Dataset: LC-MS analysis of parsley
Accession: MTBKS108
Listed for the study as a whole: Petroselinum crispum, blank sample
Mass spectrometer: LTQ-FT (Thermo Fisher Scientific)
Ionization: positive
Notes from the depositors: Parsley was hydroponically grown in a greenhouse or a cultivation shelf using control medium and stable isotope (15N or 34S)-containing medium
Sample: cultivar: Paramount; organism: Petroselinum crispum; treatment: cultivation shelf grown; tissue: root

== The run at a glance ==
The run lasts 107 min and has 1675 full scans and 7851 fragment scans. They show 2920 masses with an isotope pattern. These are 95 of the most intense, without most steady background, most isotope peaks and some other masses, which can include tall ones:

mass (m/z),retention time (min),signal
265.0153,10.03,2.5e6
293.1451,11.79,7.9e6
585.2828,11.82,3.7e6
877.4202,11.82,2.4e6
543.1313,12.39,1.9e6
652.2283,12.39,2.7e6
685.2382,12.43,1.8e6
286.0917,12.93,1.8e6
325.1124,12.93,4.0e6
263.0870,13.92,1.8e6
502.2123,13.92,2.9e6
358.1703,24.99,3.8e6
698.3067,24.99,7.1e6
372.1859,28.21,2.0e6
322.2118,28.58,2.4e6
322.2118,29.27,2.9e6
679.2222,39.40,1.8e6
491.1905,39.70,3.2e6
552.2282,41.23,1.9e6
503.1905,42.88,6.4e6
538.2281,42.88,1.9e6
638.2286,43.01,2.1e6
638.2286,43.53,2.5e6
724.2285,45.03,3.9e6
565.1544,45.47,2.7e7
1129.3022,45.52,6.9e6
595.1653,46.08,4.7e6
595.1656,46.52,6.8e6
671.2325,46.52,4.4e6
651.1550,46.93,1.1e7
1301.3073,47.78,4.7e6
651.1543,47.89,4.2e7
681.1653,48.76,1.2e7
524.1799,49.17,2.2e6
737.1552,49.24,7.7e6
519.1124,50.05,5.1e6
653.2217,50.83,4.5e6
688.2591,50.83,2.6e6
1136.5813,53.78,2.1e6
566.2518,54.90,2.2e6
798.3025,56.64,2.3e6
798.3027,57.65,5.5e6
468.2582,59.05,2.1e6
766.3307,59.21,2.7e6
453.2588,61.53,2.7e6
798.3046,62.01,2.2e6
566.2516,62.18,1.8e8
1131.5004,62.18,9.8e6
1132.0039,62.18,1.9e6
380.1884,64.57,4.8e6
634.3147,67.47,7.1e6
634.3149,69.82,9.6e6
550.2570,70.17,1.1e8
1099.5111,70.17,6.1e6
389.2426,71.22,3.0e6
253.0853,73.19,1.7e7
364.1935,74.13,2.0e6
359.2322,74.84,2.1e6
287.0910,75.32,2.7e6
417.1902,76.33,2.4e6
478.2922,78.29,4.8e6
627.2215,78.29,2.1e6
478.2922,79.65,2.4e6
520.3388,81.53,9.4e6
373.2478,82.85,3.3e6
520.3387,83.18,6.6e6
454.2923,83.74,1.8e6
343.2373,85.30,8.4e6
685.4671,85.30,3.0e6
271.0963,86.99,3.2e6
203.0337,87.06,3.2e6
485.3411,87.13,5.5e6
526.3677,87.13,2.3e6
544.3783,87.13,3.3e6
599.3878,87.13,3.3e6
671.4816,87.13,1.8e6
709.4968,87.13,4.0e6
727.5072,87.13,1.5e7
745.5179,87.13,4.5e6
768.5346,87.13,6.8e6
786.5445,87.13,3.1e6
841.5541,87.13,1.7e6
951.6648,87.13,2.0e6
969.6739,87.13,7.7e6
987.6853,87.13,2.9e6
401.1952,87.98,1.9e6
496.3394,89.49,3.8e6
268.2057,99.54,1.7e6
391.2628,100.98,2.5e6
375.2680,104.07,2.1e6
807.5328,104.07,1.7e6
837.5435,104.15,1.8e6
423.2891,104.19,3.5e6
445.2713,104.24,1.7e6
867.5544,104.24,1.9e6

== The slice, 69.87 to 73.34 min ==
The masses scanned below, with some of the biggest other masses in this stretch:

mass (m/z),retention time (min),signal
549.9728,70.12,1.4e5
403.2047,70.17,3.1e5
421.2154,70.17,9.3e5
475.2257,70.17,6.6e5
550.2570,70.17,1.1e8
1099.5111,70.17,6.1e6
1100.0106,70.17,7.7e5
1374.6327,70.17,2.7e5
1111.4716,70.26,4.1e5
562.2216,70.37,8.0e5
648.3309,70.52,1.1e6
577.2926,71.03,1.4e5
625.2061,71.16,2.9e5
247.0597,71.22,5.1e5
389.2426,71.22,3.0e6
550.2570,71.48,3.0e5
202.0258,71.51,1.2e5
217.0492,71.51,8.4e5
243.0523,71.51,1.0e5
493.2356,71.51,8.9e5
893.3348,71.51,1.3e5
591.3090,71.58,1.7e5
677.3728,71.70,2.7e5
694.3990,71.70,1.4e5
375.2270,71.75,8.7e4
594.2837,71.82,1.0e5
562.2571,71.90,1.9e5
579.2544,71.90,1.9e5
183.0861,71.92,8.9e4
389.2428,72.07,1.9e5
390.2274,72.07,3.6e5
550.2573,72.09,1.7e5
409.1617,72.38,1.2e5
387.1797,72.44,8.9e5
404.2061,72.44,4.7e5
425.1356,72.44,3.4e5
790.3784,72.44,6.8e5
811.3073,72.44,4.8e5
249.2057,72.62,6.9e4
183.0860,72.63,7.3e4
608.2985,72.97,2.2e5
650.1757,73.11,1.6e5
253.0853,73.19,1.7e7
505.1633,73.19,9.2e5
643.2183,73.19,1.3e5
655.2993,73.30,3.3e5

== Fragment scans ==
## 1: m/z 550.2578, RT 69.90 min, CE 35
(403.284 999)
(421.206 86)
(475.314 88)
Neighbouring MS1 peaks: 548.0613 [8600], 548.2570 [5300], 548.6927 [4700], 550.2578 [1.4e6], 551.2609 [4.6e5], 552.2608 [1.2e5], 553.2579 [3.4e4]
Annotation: Candidate ion formulas, none certain: C27H40N3O7S+ 0.16; C25H45NO8PS+ 0.09. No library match.

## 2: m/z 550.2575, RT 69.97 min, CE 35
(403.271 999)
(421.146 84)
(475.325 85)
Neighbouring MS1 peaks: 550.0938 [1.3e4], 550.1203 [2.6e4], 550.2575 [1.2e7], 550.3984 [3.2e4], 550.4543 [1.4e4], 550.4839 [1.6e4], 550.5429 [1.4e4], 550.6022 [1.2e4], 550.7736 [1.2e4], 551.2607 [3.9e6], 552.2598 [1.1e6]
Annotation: Candidate ion formulas, none certain: C27H40N3O7S+ 0.18. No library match.

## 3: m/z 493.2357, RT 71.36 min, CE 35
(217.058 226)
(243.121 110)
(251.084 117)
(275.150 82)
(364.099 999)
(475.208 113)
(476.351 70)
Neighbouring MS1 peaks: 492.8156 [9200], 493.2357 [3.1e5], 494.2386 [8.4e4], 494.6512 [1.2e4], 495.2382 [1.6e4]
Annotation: Candidate ion formulas, none certain: C25H37N2O6S+ 0.09. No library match.

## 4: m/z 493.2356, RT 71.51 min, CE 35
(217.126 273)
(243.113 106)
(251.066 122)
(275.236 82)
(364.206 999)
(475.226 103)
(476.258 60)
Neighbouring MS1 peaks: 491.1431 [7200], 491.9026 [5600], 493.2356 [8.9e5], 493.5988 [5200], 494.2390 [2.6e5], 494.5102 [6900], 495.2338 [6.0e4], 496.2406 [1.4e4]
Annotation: Mass differences fit H2O to 475.226. Candidate ion formulas, none certain: C25H37N2O6S+ 0.68. Top candidate: [M+H]+ of C25H36N2O6S. If C25H37N2O6S+: peaks explained: 475.226 C25H35N2O5S+, 275.236 C19H31O+, 251.066 C11H11N2O5+, 243.113 C14H15N2O2+, 217.126 C11H21O2S+. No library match.

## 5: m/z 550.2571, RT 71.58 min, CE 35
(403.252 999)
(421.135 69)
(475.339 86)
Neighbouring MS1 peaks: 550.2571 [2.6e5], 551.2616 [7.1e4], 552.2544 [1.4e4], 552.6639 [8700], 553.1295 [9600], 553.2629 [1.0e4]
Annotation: Candidate ion formulas, none certain: C27H40N3O7S+ 0.10. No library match.

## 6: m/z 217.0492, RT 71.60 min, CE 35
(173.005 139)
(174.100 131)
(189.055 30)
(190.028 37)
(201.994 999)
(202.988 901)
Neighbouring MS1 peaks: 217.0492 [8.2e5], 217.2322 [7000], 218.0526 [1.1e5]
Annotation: Best ion formula, uncertain: C12H9O4+. This scan alone may not settle the call. Some main peaks are unassigned, so the spectrum may be mixed.

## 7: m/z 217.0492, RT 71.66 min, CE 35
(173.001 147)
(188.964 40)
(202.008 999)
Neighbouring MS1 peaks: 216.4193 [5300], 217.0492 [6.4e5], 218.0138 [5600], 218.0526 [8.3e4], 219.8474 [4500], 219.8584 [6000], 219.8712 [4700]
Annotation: Best ion formula, uncertain: C12H9O4+. This scan alone may not settle the call. Some main peaks are unassigned, so the spectrum may be mixed.

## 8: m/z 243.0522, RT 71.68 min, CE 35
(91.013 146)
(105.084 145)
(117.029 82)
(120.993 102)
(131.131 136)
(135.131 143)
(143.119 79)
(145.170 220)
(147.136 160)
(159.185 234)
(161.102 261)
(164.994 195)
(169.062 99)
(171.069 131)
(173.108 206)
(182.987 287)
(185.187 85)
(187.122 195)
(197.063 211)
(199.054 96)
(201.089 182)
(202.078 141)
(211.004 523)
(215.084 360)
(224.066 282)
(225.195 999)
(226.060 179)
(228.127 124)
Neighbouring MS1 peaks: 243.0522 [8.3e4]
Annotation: No confident formula. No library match.

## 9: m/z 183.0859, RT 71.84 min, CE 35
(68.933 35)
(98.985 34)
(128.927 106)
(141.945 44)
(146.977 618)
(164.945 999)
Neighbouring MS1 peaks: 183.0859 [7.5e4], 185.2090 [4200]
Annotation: Best ion formula, uncertain: C6H15O6+. Some main peaks are unassigned, so the spectrum may be mixed.

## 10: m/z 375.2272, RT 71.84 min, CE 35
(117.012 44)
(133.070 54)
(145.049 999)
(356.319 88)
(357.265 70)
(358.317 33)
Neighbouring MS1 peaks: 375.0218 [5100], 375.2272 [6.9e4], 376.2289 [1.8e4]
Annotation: Candidate ion formulas, none certain: C21H31N2O4+ 0.12. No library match.

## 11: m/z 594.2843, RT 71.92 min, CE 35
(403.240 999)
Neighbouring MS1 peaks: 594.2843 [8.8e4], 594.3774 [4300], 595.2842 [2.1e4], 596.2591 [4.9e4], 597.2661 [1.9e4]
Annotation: Candidate ion formulas, none certain: C29H44N3O8S+ 0.15. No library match.

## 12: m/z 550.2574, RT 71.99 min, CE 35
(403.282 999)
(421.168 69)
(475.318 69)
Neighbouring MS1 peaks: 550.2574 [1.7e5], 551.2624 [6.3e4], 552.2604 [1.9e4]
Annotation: Candidate ion formulas, none certain: C27H40N3O7S+ 0.10. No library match.

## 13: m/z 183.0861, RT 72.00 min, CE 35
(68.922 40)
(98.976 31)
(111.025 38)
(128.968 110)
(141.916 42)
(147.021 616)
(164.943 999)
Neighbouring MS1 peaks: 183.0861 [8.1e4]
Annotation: Best ion formula, uncertain: C6H15O6+. Some main peaks are unassigned, so the spectrum may be mixed.

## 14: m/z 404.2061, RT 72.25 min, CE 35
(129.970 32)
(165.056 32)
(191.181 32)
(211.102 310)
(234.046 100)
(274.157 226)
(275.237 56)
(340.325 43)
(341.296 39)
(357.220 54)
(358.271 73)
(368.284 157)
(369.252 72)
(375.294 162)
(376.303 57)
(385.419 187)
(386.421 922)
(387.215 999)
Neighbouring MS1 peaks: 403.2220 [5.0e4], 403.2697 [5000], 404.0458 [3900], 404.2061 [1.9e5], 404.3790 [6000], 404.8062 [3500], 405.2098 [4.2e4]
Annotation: Best ion formula, uncertain: C22H30NO6+. This spectrum alone may not be enough to confirm it. Some main peaks are unassigned, so the spectrum may be mixed.

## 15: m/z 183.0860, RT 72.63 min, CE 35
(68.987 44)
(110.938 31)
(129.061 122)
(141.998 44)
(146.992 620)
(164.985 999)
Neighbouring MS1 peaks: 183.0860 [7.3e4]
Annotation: Best ion formula, uncertain: C6H15O6+. This scan alone may not settle the call. Some main peaks are unassigned, so the spectrum may be mixed.

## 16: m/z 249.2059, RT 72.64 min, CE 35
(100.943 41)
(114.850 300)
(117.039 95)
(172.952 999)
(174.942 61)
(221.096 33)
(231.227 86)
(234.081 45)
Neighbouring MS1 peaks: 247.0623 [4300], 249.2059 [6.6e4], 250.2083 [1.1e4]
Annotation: Likely inorganic or metal-containing ion. This scan alone may not settle the call. Confidence 0.78.

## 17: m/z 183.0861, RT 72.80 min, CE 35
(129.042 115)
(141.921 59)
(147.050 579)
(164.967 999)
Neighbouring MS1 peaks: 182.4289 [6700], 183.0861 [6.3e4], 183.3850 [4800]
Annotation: Best ion formula, uncertain: C6H15O6+. Some main peaks are unassigned, so the spectrum may be mixed.

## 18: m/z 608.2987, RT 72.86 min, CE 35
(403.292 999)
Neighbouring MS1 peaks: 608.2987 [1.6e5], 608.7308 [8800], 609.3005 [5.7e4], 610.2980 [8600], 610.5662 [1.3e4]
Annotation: Candidate ion formulas, none certain: C31H47NO9P+ 0.61. Top candidate: [M+H]+ of C31H46NO9P. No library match.

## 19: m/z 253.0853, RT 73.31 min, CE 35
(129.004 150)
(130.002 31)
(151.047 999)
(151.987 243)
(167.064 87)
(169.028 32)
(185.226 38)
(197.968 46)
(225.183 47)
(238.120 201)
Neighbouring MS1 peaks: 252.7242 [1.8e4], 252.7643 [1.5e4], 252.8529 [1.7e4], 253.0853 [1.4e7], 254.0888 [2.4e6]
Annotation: Candidate ion formulas, none certain: C8H17N2O5S+ 0.09. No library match.

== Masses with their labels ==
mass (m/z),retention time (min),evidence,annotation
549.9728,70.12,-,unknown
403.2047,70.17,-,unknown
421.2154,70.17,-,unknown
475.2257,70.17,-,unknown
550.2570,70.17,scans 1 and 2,unknown
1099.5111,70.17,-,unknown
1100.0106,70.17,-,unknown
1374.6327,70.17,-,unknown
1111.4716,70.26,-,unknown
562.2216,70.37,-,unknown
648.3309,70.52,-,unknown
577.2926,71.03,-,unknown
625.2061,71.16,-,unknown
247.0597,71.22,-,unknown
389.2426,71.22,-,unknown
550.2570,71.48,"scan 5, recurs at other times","unknown (perhaps background, or a peak's tail)"
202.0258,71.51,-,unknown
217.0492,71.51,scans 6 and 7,tentatively C12H9O4+ (the spectrum may be mixed)
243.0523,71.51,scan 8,unknown
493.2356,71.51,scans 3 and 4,unknown
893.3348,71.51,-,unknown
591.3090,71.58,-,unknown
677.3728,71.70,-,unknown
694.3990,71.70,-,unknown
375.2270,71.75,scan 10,unknown
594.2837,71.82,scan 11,unknown
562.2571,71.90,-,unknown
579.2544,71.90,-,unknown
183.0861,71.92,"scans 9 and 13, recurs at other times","tentatively C6H15O6+ (the spectrum may be mixed) (perhaps background, or a peak's tail)"
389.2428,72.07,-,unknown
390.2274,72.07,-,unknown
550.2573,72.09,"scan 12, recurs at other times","unknown (perhaps background, or a peak's tail)"
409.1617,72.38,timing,probably [M+Na]+ of the molecule that gives 404.2061 (tentatively C22H26O6)
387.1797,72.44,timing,probably [M+H]+ of the molecule that gives 404.2061 (tentatively C22H26O6)
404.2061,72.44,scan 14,"tentatively C22H30NO6+ (the spectrum may be mixed), which with 387.1797, 409.1617 and 425.1356 fits [M+NH4]+ of C22H26O6"
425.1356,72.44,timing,probably [M+K]+ of the molecule that gives 404.2061 (tentatively C22H26O6)
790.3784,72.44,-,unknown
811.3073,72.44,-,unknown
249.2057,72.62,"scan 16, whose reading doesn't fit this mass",unknown
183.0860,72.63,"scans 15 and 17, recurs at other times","tentatively C6H15O6+ (the spectrum may be mixed) (perhaps background, or a peak's tail)"
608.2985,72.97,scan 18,unknown
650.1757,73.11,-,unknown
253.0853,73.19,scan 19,unknown
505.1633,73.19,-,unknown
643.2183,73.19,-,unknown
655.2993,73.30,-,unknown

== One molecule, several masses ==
- At 72.44 min, 4 masses probably come from one molecule, C22H26O6: 404.2061 [M+NH4]+, 387.1797 [M+H]+, 409.1617 [M+Na]+ and 425.1356 [M+K]+.